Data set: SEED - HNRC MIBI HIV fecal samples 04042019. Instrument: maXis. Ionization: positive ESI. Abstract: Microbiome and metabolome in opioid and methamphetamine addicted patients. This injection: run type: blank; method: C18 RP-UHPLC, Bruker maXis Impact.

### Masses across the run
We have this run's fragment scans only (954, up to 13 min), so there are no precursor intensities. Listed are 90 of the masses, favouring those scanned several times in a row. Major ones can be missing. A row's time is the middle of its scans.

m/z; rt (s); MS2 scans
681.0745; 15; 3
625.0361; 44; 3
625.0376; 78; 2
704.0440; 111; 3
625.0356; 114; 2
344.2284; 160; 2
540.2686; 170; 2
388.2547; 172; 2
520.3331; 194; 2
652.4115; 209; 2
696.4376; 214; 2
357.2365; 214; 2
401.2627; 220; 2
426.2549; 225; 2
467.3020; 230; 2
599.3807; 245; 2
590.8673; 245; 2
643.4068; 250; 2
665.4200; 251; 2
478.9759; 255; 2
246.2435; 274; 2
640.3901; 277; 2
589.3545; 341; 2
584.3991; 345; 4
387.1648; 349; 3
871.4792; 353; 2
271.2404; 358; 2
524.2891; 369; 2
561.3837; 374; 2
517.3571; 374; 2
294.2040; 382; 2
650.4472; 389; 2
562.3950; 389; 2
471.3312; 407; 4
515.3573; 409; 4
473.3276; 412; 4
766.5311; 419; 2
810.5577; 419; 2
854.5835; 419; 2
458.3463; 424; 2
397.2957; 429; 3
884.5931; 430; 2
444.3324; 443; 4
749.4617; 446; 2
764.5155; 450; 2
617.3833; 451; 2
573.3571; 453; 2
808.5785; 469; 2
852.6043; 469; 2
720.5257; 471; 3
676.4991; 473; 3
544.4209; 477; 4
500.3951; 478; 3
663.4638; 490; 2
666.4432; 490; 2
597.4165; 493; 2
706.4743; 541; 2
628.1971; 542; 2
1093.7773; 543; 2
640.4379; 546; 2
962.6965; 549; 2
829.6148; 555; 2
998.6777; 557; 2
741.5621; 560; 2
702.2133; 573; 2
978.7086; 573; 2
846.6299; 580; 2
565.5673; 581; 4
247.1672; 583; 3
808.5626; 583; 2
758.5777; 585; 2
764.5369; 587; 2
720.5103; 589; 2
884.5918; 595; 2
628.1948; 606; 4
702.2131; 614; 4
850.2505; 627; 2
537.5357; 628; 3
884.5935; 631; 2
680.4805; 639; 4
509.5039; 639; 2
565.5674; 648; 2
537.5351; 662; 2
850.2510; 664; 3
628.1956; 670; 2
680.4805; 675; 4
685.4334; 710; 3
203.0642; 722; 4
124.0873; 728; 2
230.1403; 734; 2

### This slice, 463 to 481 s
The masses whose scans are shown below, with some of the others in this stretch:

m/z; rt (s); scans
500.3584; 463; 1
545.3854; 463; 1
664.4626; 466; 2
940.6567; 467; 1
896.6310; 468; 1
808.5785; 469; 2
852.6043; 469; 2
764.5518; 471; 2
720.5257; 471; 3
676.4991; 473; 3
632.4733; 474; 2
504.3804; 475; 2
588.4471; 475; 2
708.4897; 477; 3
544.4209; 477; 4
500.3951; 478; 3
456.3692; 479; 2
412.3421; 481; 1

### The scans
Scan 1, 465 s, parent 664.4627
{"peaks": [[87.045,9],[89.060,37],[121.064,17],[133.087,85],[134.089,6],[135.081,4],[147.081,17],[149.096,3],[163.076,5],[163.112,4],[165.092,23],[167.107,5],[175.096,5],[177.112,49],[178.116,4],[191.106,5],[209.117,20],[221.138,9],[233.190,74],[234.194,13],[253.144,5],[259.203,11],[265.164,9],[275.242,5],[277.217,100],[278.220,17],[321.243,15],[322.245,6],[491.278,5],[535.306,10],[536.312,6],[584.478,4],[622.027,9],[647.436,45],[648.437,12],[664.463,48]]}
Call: Tentatively Oxtoxynol-10, CC(C)(C)CC(C)(C)c1ccc(OCCOCCOCCOCCOCCOCCOCCOCCOCCOCCO)cc1 or a related isomer (C34H62O11, [M+NH4]+).
Annotated peaks:
664.463 C34H66NO11+ precursor
647.436 C34H63O11+ loss of NH3
536.312 C25H46NO11+
321.243 C20H33O3+
277.217 C18H29O2+
265.164 C12H25O6+
253.144 C14H21O4+
233.190 C16H25O+
209.117 C12H17O3+
191.106 C12H15O2+
167.107 C10H15O2+
163.076 C10H11O2+
135.081 C9H11O+
121.064 C8H9O+
89.060 C4H9O2+
87.045 C4H7O2+
Structure candidates for C34H62O11 [M+NH4]+, most likely first:
Oxtoxynol-10, CC(C)(C)CC(C)(C)c1ccc(OCCOCCOCCOCCOCCOCCOCCOCCOCCOCCO)cc1 29%
CCCCCCCCc1ccc(OCCOCCOCCOCCOCCOCCOCCOCCOCCOCCO)cc1 10%
CCCCCC(C)(C)c1ccc(OCCOCCOCCOCCOCCOCCOCCOCCOCCOCCO)cc1 5%
something else 56%

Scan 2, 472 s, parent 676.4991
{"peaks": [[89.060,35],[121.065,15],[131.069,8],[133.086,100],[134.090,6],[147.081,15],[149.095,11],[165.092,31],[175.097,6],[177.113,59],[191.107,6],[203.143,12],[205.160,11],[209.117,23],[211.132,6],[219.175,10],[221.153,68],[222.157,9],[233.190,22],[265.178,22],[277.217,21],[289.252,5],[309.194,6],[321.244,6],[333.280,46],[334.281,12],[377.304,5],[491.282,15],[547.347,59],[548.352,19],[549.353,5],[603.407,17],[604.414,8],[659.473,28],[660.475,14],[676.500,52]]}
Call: C36H70NO10+; most likely C36H66O10 as [M+NH4]+. No structure assigned.
Annotated peaks:
676.500 C36H70NO10+ precursor
659.473 C36H67O10+ loss of NH3
603.407 C32H59O10+ loss of C4H11N
547.347 C28H51O10+
491.282 C24H43O10+
333.280 C22H37O2+
321.244 C20H33O3+
289.252 C20H33O+
277.217 C18H29O2+
233.190 C16H25O+
219.175 C15H23O+
211.132 C12H19O3+
209.117 C12H17O3+
205.160 C14H21O+
203.143 C14H19O+
191.107 C12H15O2+
121.065 C8H9O+

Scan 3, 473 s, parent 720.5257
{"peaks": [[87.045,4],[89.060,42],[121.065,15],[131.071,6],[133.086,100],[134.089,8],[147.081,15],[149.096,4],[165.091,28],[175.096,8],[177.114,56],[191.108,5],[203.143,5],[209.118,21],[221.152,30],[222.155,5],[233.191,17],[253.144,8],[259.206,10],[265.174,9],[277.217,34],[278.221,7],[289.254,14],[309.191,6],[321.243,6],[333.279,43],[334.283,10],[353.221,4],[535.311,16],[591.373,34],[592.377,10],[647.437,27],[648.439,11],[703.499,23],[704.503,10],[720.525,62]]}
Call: C38H74NO11+; most likely C38H70O11 as [M+NH4]+. No structure assigned. Likely class: Benzene and substituted derivatives.
Annotated peaks:
720.525 C38H74NO11+ precursor
703.499 C38H71O11+ loss of NH3
647.437 C34H63O11+ loss of C4H11N
591.373 C30H55O11+
535.311 C26H47O11+
333.279 C22H37O2+
321.243 C20H33O3+
309.191 C14H29O7+
289.254 C20H33O+
277.217 C18H29O2+
259.206 C18H27O+
253.144 C14H21O4+
233.191 C16H25O+
209.118 C12H17O3+
203.143 C14H19O+
191.108 C12H15O2+
149.096 C10H13O+
121.065 C8H9O+
87.045 C4H7O2+

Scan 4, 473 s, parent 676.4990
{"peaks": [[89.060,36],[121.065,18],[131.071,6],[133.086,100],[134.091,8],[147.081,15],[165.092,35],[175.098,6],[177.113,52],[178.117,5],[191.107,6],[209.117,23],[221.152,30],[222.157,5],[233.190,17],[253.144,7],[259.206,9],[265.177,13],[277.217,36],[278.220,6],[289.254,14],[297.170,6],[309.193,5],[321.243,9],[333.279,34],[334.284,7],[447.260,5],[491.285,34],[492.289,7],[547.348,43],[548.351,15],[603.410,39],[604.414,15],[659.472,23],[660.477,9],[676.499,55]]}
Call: C36H70NO10+; most likely C36H66O10 as [M+NH4]+. No structure assigned.
Annotated peaks:
676.499 C36H70NO10+ precursor
659.472 C36H67O10+ loss of NH3
603.410 C32H59O10+ loss of C4H11N
547.348 C28H51O10+
491.285 C24H43O10+
447.260 C22H39O9+
333.279 C22H37O2+
321.243 C20H33O3+
309.193 C14H29O7+
297.170 C16H25O5+
289.254 C20H33O+
277.217 C18H29O2+
259.206 C18H27O+
253.144 C14H21O4+
233.190 C16H25O+
209.117 C12H17O3+
191.107 C12H15O2+
121.065 C8H9O+

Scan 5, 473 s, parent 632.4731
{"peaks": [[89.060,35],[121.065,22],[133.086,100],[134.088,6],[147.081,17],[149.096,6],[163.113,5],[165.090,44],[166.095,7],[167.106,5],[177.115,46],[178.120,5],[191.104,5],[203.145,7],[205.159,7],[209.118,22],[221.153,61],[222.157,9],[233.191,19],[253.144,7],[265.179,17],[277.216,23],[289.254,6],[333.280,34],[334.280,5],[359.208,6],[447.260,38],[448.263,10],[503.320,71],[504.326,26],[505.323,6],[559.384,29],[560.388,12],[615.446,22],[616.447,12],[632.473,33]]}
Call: Composition C34H66NO9+; not identified further. Likely class: Benzene and substituted derivatives.
Annotated peaks:
632.473 C34H66NO9+ precursor
616.447 C33H62NO9+ loss of CH4
615.446 C34H63O9+ loss of NH3
559.384 C30H55O9+ loss of C4H11N
503.320 C26H47O9+
447.260 C22H39O9+
359.208 C18H31O7+
333.280 C22H37O2+
289.254 C20H33O+
277.216 C18H29O2+
265.179 C16H25O3+
253.144 C14H21O4+
233.191 C16H25O+
209.118 C12H17O3+
205.159 C14H21O+
203.145 C14H19O+
167.106 C10H15O2+
163.113 C11H15O+
149.096 C10H13O+
121.065 C8H9O+

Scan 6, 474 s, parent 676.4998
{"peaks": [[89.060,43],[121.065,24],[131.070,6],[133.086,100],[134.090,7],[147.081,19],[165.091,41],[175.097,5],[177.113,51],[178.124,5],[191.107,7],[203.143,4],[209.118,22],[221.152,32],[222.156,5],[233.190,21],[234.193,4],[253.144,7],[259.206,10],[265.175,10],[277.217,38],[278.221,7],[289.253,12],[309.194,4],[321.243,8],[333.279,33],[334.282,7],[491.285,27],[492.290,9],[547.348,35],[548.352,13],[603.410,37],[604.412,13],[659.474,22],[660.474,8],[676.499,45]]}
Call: C36H70NO10+; most likely C36H66O10 as [M+NH4]+. No structure assigned. Likely class: Benzene and substituted derivatives.
Annotated peaks:
676.499 C36H70NO10+ precursor
660.474 C35H66NO10+ loss of CH4
659.474 C36H67O10+ loss of NH3
603.410 C32H59O10+ loss of C4H11N
547.348 C28H51O10+
491.285 C24H43O10+
333.279 C22H37O2+
321.243 C20H33O3+
289.253 C20H33O+
277.217 C18H29O2+
259.206 C18H27O+
253.144 C14H21O4+
233.190 C16H25O+
209.118 C12H17O3+
203.143 C14H19O+
191.107 C12H15O2+
178.124 C11H16NO+
121.065 C8H9O+

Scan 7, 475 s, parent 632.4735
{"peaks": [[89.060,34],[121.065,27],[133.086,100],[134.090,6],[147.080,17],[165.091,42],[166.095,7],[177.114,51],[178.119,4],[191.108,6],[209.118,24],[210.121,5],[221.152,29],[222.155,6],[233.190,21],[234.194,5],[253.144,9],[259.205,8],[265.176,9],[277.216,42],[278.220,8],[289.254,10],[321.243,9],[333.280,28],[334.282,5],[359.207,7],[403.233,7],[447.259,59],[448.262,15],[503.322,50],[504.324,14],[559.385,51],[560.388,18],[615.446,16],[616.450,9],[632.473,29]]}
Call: C34H66NO9+; most likely C34H62O9 as [M+NH4]+. No structure assigned.
Annotated peaks:
632.473 C34H66NO9+ precursor
615.446 C34H63O9+ loss of NH3
559.385 C30H55O9+ loss of C4H11N
503.322 C26H47O9+
447.259 C22H39O9+
403.233 C20H35O8+
359.207 C18H31O7+
333.280 C22H37O2+
321.243 C20H33O3+
289.254 C20H33O+
277.216 C18H29O2+
259.205 C18H27O+
253.144 C14H21O4+
233.190 C16H25O+
209.118 C12H17O3+
191.108 C12H15O2+
121.065 C8H9O+

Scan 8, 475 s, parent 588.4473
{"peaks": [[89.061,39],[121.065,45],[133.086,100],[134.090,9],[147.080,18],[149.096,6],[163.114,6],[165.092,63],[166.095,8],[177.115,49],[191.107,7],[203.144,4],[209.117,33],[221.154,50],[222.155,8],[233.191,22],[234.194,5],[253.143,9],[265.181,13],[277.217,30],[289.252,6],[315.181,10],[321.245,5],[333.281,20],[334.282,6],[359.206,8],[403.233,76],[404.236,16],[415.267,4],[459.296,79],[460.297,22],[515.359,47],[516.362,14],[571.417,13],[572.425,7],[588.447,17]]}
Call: Composition C32H62NO8+; not identified further.
Annotated peaks:
588.447 C32H62NO8+ precursor
571.417 C32H59O8+ loss of NH3
515.359 C28H51O8+ loss of C4H11N
459.296 C24H43O8+
415.267 C22H39O7+
403.233 C20H35O8+
359.206 C18H31O7+
321.245 C20H33O3+
315.181 C16H27O6+
289.252 C20H33O+
277.217 C18H29O2+
265.181 C16H25O3+
253.143 C14H21O4+
233.191 C16H25O+
209.117 C12H17O3+
203.144 C14H19O+
191.107 C12H15O2+
163.114 C11H15O+
149.096 C10H13O+
121.065 C8H9O+

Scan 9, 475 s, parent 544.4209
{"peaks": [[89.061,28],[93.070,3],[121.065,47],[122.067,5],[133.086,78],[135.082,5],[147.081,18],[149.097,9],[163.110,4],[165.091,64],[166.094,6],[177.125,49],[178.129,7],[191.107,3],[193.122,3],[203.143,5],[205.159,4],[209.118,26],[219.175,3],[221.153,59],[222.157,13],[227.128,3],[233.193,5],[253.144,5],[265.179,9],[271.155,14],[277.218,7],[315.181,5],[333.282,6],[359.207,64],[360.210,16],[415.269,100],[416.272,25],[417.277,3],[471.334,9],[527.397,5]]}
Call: C30H58NO7+; most likely C30H54O7 as [M+NH4]+. No structure assigned. Likely class: Benzene and substituted derivatives.
Annotated peaks:
527.397 C30H55O7+ loss of NH3
471.334 C26H47O7+ loss of C4H11N
415.269 C22H39O7+
359.207 C18H31O7+
315.181 C16H27O6+
277.218 C18H29O2+
271.155 C14H23O5+
265.179 C16H25O3+
253.144 C14H21O4+
233.193 C16H25O+
209.118 C12H17O3+
205.159 C14H21O+
203.143 C14H19O+
149.097 C10H13O+
135.082 C9H11O+
121.065 C8H9O+

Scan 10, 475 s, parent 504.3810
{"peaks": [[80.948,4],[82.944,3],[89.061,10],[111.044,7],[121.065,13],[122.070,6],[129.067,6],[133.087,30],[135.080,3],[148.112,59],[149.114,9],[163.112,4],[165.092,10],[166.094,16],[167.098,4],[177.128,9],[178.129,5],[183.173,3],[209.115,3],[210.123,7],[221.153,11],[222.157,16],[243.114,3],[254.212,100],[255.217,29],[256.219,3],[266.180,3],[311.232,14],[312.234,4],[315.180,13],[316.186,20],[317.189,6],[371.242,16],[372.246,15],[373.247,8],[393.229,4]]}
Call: By mass alone: 148.112 C10H14N+, 89.061 C4H9O2+. No formula scored well. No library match.

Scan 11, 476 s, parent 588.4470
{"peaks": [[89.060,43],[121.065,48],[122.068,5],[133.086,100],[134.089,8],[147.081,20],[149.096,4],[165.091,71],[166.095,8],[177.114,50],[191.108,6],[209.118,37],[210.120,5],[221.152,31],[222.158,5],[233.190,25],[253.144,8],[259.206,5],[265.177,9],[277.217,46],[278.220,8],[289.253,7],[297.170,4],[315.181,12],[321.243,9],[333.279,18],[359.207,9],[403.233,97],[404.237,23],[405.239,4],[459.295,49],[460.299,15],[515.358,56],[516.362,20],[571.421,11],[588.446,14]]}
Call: C32H62NO8+; most likely C32H58O8 as [M+NH4]+. No structure assigned. Likely class: Benzene and substituted derivatives.
Annotated peaks:
588.446 C32H62NO8+ precursor
571.421 C32H59O8+ loss of NH3
515.358 C28H51O8+ loss of C4H11N
459.295 C24H43O8+
403.233 C20H35O8+
359.207 C18H31O7+
321.243 C20H33O3+
315.181 C16H27O6+
297.170 C16H25O5+
289.253 C20H33O+
277.217 C18H29O2+
259.206 C18H27O+
253.144 C14H21O4+
233.190 C16H25O+
209.118 C12H17O3+
191.108 C12H15O2+
149.096 C10H13O+
121.065 C8H9O+

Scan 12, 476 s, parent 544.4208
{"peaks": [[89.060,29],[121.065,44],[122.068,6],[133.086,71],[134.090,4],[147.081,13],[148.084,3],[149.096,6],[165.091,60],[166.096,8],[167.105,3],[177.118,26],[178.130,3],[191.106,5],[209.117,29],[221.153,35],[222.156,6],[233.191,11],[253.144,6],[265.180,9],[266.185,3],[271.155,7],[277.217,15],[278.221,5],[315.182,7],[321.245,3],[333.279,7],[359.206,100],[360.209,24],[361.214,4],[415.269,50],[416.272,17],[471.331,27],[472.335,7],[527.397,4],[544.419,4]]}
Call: C30H58NO7+; most likely C30H54O7 as [M+NH4]+. No structure assigned. Likely class: Benzene and substituted derivatives.
Annotated peaks:
544.419 C30H58NO7+ precursor
471.331 C26H47O7+ loss of C4H11N
415.269 C22H39O7+
359.206 C18H31O7+
315.182 C16H27O6+
277.217 C18H29O2+
271.155 C14H23O5+
265.180 C16H25O3+
253.144 C14H21O4+
233.191 C16H25O+
209.117 C12H17O3+
191.106 C12H15O2+
149.096 C10H13O+
121.065 C8H9O+

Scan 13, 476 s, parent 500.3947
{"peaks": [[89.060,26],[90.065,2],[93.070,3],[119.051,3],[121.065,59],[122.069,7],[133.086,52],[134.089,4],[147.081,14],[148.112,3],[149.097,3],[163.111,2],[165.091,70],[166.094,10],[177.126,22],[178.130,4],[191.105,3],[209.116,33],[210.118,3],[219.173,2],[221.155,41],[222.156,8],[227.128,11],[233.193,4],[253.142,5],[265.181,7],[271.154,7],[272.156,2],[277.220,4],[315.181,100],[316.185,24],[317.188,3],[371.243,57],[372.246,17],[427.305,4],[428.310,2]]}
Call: C28H54NO6+; most likely C28H50O6 as [M+NH4]+. No structure assigned.
Annotated peaks:
427.305 C24H43O6+ loss of C4H11N
371.243 C20H35O6+
315.181 C16H27O6+
271.154 C14H23O5+
265.181 C16H25O3+
253.142 C14H21O4+
227.128 C12H19O4+
209.116 C12H17O3+
177.126 C12H17O+
121.065 C8H9O+

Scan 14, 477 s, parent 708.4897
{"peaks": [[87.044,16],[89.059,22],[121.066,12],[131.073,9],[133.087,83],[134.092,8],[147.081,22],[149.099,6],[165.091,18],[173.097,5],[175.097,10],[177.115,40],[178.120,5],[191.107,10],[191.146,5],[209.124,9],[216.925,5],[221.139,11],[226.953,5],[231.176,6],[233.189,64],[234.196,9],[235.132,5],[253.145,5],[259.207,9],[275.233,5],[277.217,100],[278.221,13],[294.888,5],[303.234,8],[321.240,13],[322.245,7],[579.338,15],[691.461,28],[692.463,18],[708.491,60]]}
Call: Composition C36H70NO12+; not identified further.
Annotated peaks:
708.491 C36H70NO12+ precursor
692.463 C35H66NO12+ loss of CH4
691.461 C36H67O12+ loss of NH3
579.338 C28H51O12+
303.234 C20H31O2+
277.217 C18H29O2+
259.207 C18H27O+
253.145 C14H21O4+
235.132 C14H19O3+
233.189 C16H25O+
231.176 C16H23O+
191.107 C12H15O2+
173.097 C12H13O+
121.066 C8H9O+
89.059 C4H9O2+
87.044 C4H7O2+

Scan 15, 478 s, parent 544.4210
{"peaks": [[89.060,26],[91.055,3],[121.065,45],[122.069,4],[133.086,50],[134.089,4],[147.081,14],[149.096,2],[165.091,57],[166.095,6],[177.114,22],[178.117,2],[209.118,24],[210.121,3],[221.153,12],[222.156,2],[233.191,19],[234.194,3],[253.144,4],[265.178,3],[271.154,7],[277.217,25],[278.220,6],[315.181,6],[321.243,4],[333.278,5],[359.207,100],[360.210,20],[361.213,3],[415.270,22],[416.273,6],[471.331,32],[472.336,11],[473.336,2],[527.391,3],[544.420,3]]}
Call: C30H58NO7+; most likely C30H54O7 as [M+NH4]+. No structure assigned.
Annotated peaks:
544.420 C30H58NO7+ precursor
471.331 C26H47O7+ loss of C4H11N
415.270 C22H39O7+
359.207 C18H31O7+
315.181 C16H27O6+
277.217 C18H29O2+
271.154 C14H23O5+
253.144 C14H21O4+
233.191 C16H25O+
209.118 C12H17O3+
121.065 C8H9O+

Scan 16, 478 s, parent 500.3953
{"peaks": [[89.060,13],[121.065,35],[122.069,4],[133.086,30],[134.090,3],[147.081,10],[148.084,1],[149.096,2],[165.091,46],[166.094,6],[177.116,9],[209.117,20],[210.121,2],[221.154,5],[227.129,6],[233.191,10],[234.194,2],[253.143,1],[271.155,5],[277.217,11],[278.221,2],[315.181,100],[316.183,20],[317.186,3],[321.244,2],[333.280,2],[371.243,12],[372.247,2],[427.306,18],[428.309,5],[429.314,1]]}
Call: C28H54NO6+; most likely C28H50O6 as [M+NH4]+. No structure assigned. Likely class: Benzene and substituted derivatives.
Annotated peaks:
427.306 C24H43O6+ loss of C4H11N
371.243 C20H35O6+
315.181 C16H27O6+
271.155 C14H23O5+
233.191 C16H25O+
227.129 C12H19O4+
209.117 C12H17O3+
121.065 C8H9O+
Structure candidates for C28H50O6 [M+NH4]+, most likely first:
CC(C)(C)CC(C)(C)c1ccc(OCCOCCOCCOCCOCCOC(C)(C)C)cc1 (in silico) 19%
something else 81%

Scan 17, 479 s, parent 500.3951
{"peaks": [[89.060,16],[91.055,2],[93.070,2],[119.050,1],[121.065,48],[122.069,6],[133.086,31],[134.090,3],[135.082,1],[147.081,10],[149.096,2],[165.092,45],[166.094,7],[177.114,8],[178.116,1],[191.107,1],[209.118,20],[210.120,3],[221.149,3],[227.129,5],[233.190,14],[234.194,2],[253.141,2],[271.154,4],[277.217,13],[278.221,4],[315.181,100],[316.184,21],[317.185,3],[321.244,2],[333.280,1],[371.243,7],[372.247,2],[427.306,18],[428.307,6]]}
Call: C28H54NO6+; most likely C28H50O6 as [M+NH4]+. No structure assigned. Likely class: Benzene and substituted derivatives.
Annotated peaks:
427.306 C24H43O6+ loss of C4H11N
371.243 C20H35O6+
315.181 C16H27O6+
233.190 C16H25O+
227.129 C12H19O4+
209.118 C12H17O3+
121.065 C8H9O+
Structure candidates for C28H50O6 [M+NH4]+, most likely first:
CC(C)(C)CC(C)(C)c1ccc(OCCOCCOCCOCCOCCOC(C)(C)C)cc1 (in silico) 19%
something else 81%

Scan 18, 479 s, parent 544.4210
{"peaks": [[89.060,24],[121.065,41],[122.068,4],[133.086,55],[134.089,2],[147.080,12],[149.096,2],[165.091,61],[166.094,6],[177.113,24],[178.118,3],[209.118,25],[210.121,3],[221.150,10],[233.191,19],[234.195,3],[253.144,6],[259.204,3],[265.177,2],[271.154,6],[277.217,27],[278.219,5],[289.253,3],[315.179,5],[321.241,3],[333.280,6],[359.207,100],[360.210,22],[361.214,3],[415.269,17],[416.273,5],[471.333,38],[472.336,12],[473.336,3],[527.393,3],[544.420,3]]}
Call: C30H58NO7+; most likely C30H54O7 as [M+NH4]+. No structure assigned.
Annotated peaks:
544.420 C30H58NO7+ precursor
471.333 C26H47O7+ loss of C4H11N
415.269 C22H39O7+
359.207 C18H31O7+
315.179 C16H27O6+
277.217 C18H29O2+
271.154 C14H23O5+
253.144 C14H21O4+
233.191 C16H25O+
209.118 C12H17O3+
121.065 C8H9O+

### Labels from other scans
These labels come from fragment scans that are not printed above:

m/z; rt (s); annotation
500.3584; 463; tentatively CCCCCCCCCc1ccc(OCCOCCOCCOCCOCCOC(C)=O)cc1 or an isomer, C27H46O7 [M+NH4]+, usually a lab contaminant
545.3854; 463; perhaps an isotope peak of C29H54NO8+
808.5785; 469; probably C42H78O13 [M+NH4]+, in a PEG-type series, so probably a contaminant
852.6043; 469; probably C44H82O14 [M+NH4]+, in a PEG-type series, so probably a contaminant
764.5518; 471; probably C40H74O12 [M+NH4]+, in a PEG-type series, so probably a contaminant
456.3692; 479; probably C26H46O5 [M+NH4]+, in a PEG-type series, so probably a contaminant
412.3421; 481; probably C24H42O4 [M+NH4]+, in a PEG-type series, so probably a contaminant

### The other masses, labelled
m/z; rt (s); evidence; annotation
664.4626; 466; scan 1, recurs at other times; tentatively Oxtoxynol-10 or an isomer, C34H62O11 [M+NH4]+, usually a lab contaminant (perhaps background, or a peak's tail)
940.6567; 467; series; likely a PEG-type polymer or detergent, in a series with steps of C2H4O
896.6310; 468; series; likely a PEG-type polymer or detergent, in a series with steps of C2H4O
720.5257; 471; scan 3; probably C38H70O11 [M+NH4]+, in a PEG-type series, so probably a contaminant
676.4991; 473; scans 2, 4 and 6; probably C36H66O10 [M+NH4]+, in a PEG-type series, so probably a contaminant
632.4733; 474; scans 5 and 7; probably C34H62O9 [M+NH4]+, in a PEG-type series, so probably a contaminant
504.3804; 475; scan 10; unlabelled
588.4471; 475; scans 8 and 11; probably C32H58O8 [M+NH4]+, in a PEG-type series, so probably a contaminant
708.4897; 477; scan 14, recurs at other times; C36H70NO12+ (perhaps background, or a peak's tail)
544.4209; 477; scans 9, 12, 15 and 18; probably C30H54O7 [M+NH4]+, in a PEG-type series, so probably a contaminant
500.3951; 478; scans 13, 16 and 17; probably C28H50O6 [M+NH4]+, in a PEG-type series, so probably a contaminant